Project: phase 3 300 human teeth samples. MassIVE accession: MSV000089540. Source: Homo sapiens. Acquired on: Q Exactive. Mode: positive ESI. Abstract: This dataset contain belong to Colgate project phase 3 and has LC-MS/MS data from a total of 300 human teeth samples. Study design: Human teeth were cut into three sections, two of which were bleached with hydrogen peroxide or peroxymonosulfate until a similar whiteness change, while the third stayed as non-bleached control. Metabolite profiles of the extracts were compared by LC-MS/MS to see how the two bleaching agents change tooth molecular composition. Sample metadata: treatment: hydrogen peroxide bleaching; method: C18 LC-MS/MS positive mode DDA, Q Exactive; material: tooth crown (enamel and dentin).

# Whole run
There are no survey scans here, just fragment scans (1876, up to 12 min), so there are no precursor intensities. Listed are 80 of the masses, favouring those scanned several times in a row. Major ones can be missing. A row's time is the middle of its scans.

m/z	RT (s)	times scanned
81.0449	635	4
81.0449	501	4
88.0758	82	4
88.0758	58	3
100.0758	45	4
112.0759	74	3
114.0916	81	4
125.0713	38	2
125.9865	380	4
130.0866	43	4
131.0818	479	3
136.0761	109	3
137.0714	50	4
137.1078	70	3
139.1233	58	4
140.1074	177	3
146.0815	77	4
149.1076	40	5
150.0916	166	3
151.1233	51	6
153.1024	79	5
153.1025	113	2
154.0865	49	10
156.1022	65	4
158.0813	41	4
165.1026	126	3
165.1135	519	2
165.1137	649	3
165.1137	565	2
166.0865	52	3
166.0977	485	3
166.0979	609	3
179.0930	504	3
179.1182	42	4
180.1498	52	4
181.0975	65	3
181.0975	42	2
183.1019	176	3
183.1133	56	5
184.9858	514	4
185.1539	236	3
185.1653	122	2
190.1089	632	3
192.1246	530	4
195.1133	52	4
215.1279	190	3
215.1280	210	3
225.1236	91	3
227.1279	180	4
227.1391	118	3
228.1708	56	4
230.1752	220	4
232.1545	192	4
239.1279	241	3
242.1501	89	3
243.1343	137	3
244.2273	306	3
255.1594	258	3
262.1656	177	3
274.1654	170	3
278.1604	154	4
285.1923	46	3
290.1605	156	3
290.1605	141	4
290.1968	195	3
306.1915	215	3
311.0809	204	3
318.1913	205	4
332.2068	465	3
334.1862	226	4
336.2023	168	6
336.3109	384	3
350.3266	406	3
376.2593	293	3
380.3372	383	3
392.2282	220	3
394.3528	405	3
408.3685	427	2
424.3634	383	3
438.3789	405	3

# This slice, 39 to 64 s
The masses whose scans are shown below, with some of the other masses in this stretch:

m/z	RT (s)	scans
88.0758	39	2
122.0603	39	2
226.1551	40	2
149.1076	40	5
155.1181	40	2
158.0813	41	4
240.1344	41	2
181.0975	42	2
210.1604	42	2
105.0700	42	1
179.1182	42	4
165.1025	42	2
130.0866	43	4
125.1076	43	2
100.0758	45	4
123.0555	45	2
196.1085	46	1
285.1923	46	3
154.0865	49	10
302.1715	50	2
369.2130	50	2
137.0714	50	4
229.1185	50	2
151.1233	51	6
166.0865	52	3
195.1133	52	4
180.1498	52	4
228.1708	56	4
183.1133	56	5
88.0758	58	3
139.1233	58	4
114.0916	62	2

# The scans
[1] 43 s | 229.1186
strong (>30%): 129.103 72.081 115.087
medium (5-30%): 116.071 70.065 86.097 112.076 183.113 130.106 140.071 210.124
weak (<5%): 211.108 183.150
C10H17N2O4+; most likely C10H16N2O4 as [M+H]+. No structure assigned. Class: Carboxylic acids and derivatives.
Annotated peaks: m/z 70.065 C4H8N+; m/z 72.081 C4H10N+; m/z 86.097 C5H12N+; m/z 112.076 C6H10NO+; m/z 115.087 C5H11N2O+; m/z 116.071 C5H10NO2+; m/z 129.103 C6H13N2O+; m/z 140.071 C7H10NO2+ (loss of C3H7NO2); m/z 183.113 C9H15N2O2+ (loss of CH2O2); m/z 211.108 C10H15N2O3+ (loss of H2O)

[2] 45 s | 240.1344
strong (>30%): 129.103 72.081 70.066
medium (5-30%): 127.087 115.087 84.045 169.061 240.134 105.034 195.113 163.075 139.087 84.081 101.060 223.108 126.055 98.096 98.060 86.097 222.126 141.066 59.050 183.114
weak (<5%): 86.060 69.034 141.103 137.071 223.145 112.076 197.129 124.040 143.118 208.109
Ion formula C11H18N3O3+; adduct and structure open.
Annotated peaks: m/z 59.050 C3H7O+; m/z 69.034 C4H5O+; m/z 70.066 C4H8N+; m/z 72.081 C4H10N+; m/z 84.045 C4H6NO+; m/z 84.081 C5H10N+; m/z 86.060 C4H8NO+; m/z 86.097 C5H12N+; m/z 98.060 C5H8NO+; m/z 98.096 C6H12N+; m/z 101.060 C5H9O2+; m/z 105.034 C7H5O+; m/z 112.076 C6H10NO+; m/z 115.087 C5H11N2O+; m/z 124.040 C6H6NO2+; m/z 126.055 C6H8NO2+; m/z 127.087 C6H11N2O+; m/z 129.103 C6H13N2O+; m/z 137.071 C7H9N2O+; m/z 139.087 C7H11N2O+; m/z 141.066 C6H9N2O2+ (loss of C5H9NO); m/z 141.103 C7H13N2O+ (loss of C4H5NO2); m/z 143.118 C7H15N2O+ (loss of C4H3NO2); m/z 163.075 C10H11O2+ (loss of CH7N3O); m/z 169.061 C7H9N2O3+ (loss of C4H9N); m/z 183.114 C9H15N2O2+ (loss of C2H3NO); m/z 195.113 C10H15N2O2+ (loss of CH3NO); m/z 197.129 C10H17N2O2+ (loss of HNCO); m/z 208.109 C10H14N3O2+ (loss of CH4O); m/z 223.108 C11H15N2O3+ (loss of NH3); m/z 240.134 precursor

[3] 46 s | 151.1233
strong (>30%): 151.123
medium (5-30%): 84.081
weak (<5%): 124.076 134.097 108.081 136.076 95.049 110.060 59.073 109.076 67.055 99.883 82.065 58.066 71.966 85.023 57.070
Ion formula C9H15N2+; adduct and structure open.
Annotated peaks: m/z 57.070 C4H9+ (loss of C5H6N2); m/z 58.066 C3H8N+ (loss of C6H7N); m/z 67.055 C5H7+ (loss of C4H8N2); m/z 82.065 C5H8N+ (loss of C4H7N); m/z 84.081 C5H10N+ (loss of C4H5N); m/z 108.081 C7H10N+ (loss of C2H5N); m/z 109.076 C6H9N2+ (loss of C3H6); m/z 134.097 C9H12N+ (loss of NH3); m/z 151.123 precursor

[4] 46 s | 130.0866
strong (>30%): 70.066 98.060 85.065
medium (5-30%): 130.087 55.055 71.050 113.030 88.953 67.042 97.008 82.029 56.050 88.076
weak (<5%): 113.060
Ion formula C6H12NO2+; adduct and structure open.
Annotated peaks: m/z 55.055 C4H7+ (loss of C2H5NO2); m/z 56.050 C3H6N+ (loss of C3H6O2); m/z 70.066 C4H8N+ (loss of C2H4O2); m/z 71.050 C4H7O+ (loss of C2H5NO); m/z 82.029 C4H4NO+; m/z 85.065 C5H9O+ (loss of CH3NO); m/z 88.076 C4H10NO+ (loss of C2H2O); m/z 98.060 C5H8NO+ (loss of CH4O); m/z 113.060 C6H9O2+ (loss of NH3); m/z 130.087 precursor

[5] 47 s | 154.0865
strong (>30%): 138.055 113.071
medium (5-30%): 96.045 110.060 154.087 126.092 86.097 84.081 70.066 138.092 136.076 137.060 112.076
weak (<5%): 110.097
Ion formula C8H12NO2+; adduct and structure open.
Annotated peaks: m/z 70.066 C4H8N+ (loss of C4H4O2); m/z 84.081 C5H10N+ (loss of C3H2O2); m/z 96.045 C5H6NO+ (loss of C3H6O); m/z 110.060 C6H8NO+ (loss of C2H4O); m/z 110.097 C7H12N+ (loss of CO2); m/z 112.076 C6H10NO+ (loss of C2H2O); m/z 126.092 C7H12NO+ (loss of CO); m/z 136.076 C8H10NO+ (loss of H2O); m/z 137.060 C8H9O2+ (loss of NH3); m/z 138.055 C7H8NO2+ (loss of CH4); m/z 154.087 precursor

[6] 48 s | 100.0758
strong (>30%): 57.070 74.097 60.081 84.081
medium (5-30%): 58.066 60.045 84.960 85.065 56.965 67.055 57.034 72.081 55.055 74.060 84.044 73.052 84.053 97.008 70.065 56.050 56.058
Ion formula C5H10NO+; adduct and structure open.
Annotated peaks: m/z 55.055 C4H7+ (loss of CH3NO); m/z 56.050 C3H6N+ (loss of C2H4O); m/z 57.034 C3H5O+ (loss of C2H5N); m/z 57.070 C4H9+ (loss of HNCO); m/z 58.066 C3H8N+ (loss of C2H2O); m/z 60.045 C2H6NO+ (loss of C3H4); m/z 70.065 C4H8N+ (loss of CH2O); m/z 72.081 C4H10N+ (loss of CO); m/z 74.060 C3H8NO+ (loss of C2H2); m/z 84.044 C4H6NO+ (loss of CH4)
Possible structures (probability): Butyl isocyanate, CCCCN=C=O as [M+H]+, p=15%; Cyclopentenone, O=C1C=CCC1 as [M+NH4]+, p=4%; not listed, p=81%

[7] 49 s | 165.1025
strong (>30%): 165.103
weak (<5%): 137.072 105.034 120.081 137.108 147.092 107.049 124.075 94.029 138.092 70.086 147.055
Ion formula C9H13N2O+; adduct and structure open.
Annotated peaks: m/z 94.029 C5H4NO+ (loss of C4H9N); m/z 105.034 C7H5O+ (loss of C2H8N2); m/z 107.049 C7H7O+ (loss of C2H6N2); m/z 120.081 C8H10N+ (loss of CH3NO); m/z 124.075 C7H10NO+ (loss of C2H3N); m/z 137.072 C7H9N2O+ (loss of C2H4); m/z 137.108 C8H13N2+ (loss of CO); m/z 138.092 C8H12NO+ (loss of HCN); m/z 147.092 C9H11N2+ (loss of H2O); m/z 165.103 precursor

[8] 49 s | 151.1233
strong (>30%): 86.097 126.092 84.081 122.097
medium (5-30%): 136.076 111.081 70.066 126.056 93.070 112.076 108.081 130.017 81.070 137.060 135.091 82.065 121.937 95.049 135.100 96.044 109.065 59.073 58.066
Ion formula C9H15N2+; adduct and structure open.
Annotated peaks: m/z 58.066 C3H8N+ (loss of C6H7N); m/z 70.066 C4H8N+ (loss of C5H7N); m/z 81.070 C6H9+ (loss of C3H6N2); m/z 82.065 C5H8N+ (loss of C4H7N); m/z 84.081 C5H10N+ (loss of C4H5N); m/z 86.097 C5H12N+ (loss of C4H3N); m/z 93.070 C7H9+ (loss of C2H6N2); m/z 108.081 C7H10N+ (loss of C2H5N); m/z 122.097 C8H12N+ (loss of CH3N); m/z 135.091 C8H11N2+ (loss of CH4)

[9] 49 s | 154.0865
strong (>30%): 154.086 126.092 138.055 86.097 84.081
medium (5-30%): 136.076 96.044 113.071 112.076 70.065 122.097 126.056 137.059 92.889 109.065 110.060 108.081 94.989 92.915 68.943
Ion formula C8H12NO2+; adduct and structure open.
Annotated peaks: m/z 70.065 C4H8N+ (loss of C4H4O2); m/z 84.081 C5H10N+ (loss of C3H2O2); m/z 96.044 C5H6NO+ (loss of C3H6O); m/z 108.081 C7H10N+ (loss of CH2O2); m/z 109.065 C7H9O+ (loss of CH3NO); m/z 110.060 C6H8NO+ (loss of C2H4O); m/z 112.076 C6H10NO+ (loss of C2H2O); m/z 126.056 C6H8NO2+ (loss of C2H4); m/z 126.092 C7H12NO+ (loss of CO); m/z 136.076 C8H10NO+ (loss of H2O); m/z 137.059 C8H9O2+ (loss of NH3); m/z 138.055 C7H8NO2+ (loss of CH4); m/z 154.086 precursor

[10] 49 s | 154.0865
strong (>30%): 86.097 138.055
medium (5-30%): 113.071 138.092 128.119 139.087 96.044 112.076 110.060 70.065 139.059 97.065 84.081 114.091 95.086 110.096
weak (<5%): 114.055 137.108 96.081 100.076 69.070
Ion formula C8H12NO2+; adduct and structure open.
Annotated peaks: m/z 69.070 C5H9+ (loss of C3H3NO2); m/z 70.065 C4H8N+ (loss of C4H4O2); m/z 84.081 C5H10N+ (loss of C3H2O2); m/z 95.086 C7H11+ (loss of CHNO2); m/z 96.044 C5H6NO+ (loss of C3H6O); m/z 96.081 C6H10N+ (loss of C2H2O2); m/z 97.065 C6H9O+ (loss of C2H3NO); m/z 100.076 C5H10NO+ (loss of C3H2O); m/z 110.060 C6H8NO+ (loss of C2H4O); m/z 110.096 C7H12N+ (loss of CO2); m/z 112.076 C6H10NO+ (loss of C2H2O); m/z 114.055 C5H8NO2+ (loss of C3H4); m/z 138.055 C7H8NO2+ (loss of CH4)

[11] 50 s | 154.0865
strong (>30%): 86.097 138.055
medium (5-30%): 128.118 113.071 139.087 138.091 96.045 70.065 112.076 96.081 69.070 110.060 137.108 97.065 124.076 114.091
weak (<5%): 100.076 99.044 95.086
Ion formula C8H12NO2+; adduct and structure open.
Annotated peaks: m/z 69.070 C5H9+ (loss of C3H3NO2); m/z 70.065 C4H8N+ (loss of C4H4O2); m/z 95.086 C7H11+ (loss of CHNO2); m/z 96.045 C5H6NO+ (loss of C3H6O); m/z 96.081 C6H10N+ (loss of C2H2O2); m/z 97.065 C6H9O+ (loss of C2H3NO); m/z 99.044 C5H7O2+ (loss of C3H5N); m/z 100.076 C5H10NO+ (loss of C3H2O); m/z 110.060 C6H8NO+ (loss of C2H4O); m/z 112.076 C6H10NO+ (loss of C2H2O); m/z 124.076 C7H10NO+ (loss of CH2O); m/z 138.055 C7H8NO2+ (loss of CH4)

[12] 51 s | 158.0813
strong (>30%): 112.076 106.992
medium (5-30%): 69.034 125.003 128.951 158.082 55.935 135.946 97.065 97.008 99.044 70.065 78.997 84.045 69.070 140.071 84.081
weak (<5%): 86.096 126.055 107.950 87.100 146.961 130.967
Ion formula C7H12NO3+; adduct and structure open.
Annotated peaks: m/z 69.034 C4H5O+ (loss of C3H7NO2); m/z 69.070 C5H9+ (loss of C2H3NO3); m/z 70.065 C4H8N+ (loss of C3H4O3); m/z 84.045 C4H6NO+ (loss of C3H6O2); m/z 84.081 C5H10N+ (loss of C2H2O3); m/z 86.096 C5H12N+ (loss of C2O3); m/z 97.065 C6H9O+ (loss of CH3NO2); m/z 99.044 C5H7O2+ (loss of C2H5NO); m/z 112.076 C6H10NO+ (loss of CH2O2); m/z 126.055 C6H8NO2+ (loss of CH4O); m/z 140.071 C7H10NO2+ (loss of H2O); m/z 158.082 precursor
Possible structures (probability): 2-aminoheptanedioic acid, NC(CCCCC(=O)O)C(=O)O as [M+H-H2O]+, p=9%; 4-methyl-6-oxopiperidine-2-carboxylic acid, CC1CC(=O)NC(C(=O)O)C1 as [M+H]+, p=4%; not listed, p=87%

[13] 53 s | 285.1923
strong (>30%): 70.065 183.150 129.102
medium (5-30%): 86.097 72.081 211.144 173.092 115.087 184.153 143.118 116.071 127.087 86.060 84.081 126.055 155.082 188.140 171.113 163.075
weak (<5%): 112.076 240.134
Tentative: Melanostatin (C13H24N4O3, [M+H]+), N(C(=O)C1CCCN1)C(CC(C)C)C(=O)NCC(N)=O, or a close isomer. (Organic acids and derivatives / Carboxylic acids and derivatives).
Annotated peaks: m/z 70.065 C4H8N+; m/z 86.097 C5H12N+; m/z 143.118 C7H15N2O+; m/z 171.113 C8H15N2O2+; m/z 183.150 C10H19N2O+; m/z 188.140 C8H18N3O2+ (loss of C5H7NO); m/z 211.144 C11H19N2O2+ (loss of C2H6N2O)

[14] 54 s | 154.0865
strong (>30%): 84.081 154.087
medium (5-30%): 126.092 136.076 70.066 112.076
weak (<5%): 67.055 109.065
Ion formula C8H12NO2+; adduct and structure open.
Annotated peaks: m/z 67.055 C5H7+ (loss of C3H5NO2); m/z 70.066 C4H8N+ (loss of C4H4O2); m/z 84.081 C5H10N+ (loss of C3H2O2); m/z 109.065 C7H9O+ (loss of CH3NO); m/z 112.076 C6H10NO+ (loss of C2H2O); m/z 126.092 C7H12NO+ (loss of CO); m/z 136.076 C8H10NO+ (loss of H2O); m/z 154.087 precursor

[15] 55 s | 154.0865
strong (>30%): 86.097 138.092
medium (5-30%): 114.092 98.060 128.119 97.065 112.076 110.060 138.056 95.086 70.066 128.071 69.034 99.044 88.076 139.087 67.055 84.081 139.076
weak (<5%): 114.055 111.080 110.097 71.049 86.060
Ion formula C8H12NO2+; adduct and structure open.
Annotated peaks: m/z 67.055 C5H7+ (loss of C3H5NO2); m/z 69.034 C4H5O+ (loss of C4H7NO); m/z 70.066 C4H8N+ (loss of C4H4O2); m/z 71.049 C4H7O+ (loss of C4H5NO); m/z 84.081 C5H10N+ (loss of C3H2O2); m/z 86.060 C4H8NO+ (loss of C4H4O); m/z 88.076 C4H10NO+ (loss of C4H2O); m/z 95.086 C7H11+ (loss of CHNO2); m/z 97.065 C6H9O+ (loss of C2H3NO); m/z 98.060 C5H8NO+ (loss of C3H4O); m/z 99.044 C5H7O2+ (loss of C3H5N); m/z 110.060 C6H8NO+ (loss of C2H4O); m/z 110.097 C7H12N+ (loss of CO2); m/z 111.080 C7H11O+ (loss of HNCO); m/z 112.076 C6H10NO+ (loss of C2H2O); m/z 114.055 C5H8NO2+ (loss of C3H4); m/z 128.071 C6H10NO2+ (loss of C2H2); m/z 138.056 C7H8NO2+ (loss of CH4)

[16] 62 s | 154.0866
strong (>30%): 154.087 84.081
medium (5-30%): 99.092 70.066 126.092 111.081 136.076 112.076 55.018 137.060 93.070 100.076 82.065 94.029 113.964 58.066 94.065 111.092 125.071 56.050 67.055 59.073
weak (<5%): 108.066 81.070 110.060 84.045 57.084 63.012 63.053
Ion formula C8H12NO2+; adduct and structure open.
Annotated peaks: m/z 55.018 C3H3O+ (loss of C5H9NO); m/z 56.050 C3H6N+ (loss of C5H6O2); m/z 58.066 C3H8N+ (loss of C5H4O2); m/z 67.055 C5H7+ (loss of C3H5NO2); m/z 70.066 C4H8N+ (loss of C4H4O2); m/z 81.070 C6H9+ (loss of C2H3NO2); m/z 82.065 C5H8N+ (loss of C3H4O2); m/z 84.045 C4H6NO+ (loss of C4H6O); m/z 84.081 C5H10N+ (loss of C3H2O2); m/z 93.070 C7H9+ (loss of CH3NO2); m/z 94.029 C5H4NO+ (loss of C3H8O); m/z 94.065 C6H8N+ (loss of C2H4O2); m/z 100.076 C5H10NO+ (loss of C3H2O); m/z 110.060 C6H8NO+ (loss of C2H4O); m/z 111.081 C7H11O+ (loss of HNCO); m/z 112.076 C6H10NO+ (loss of C2H2O); m/z 126.092 C7H12NO+ (loss of CO); m/z 136.076 C8H10NO+ (loss of H2O); m/z 137.060 C8H9O2+ (loss of NH3); m/z 154.087 precursor

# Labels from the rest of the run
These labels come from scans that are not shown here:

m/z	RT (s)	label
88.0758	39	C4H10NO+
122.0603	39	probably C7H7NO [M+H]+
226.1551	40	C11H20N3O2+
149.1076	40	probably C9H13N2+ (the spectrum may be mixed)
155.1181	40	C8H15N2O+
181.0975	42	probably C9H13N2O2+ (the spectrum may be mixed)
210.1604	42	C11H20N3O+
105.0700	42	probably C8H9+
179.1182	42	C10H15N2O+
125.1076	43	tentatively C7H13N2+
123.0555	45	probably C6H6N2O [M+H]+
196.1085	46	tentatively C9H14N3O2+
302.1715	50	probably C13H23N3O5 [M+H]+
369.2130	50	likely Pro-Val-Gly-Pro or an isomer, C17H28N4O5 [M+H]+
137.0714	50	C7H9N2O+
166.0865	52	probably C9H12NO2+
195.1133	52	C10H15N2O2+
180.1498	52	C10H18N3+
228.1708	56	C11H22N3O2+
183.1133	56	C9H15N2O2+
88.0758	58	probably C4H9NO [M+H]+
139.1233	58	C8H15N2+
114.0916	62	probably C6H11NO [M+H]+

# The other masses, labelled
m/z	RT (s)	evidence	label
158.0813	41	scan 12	C7H12NO3+
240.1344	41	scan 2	C11H18N3O3+
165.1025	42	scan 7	C9H13N2O+
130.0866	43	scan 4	C6H12NO2+
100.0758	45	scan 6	C5H10NO+
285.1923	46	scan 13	tentatively Melanostatin or an isomer, C13H24N4O3 [M+H]+
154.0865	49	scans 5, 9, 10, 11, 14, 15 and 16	C8H12NO2+
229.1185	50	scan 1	probably C10H16N2O4 [M+H]+
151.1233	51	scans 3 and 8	C9H15N2+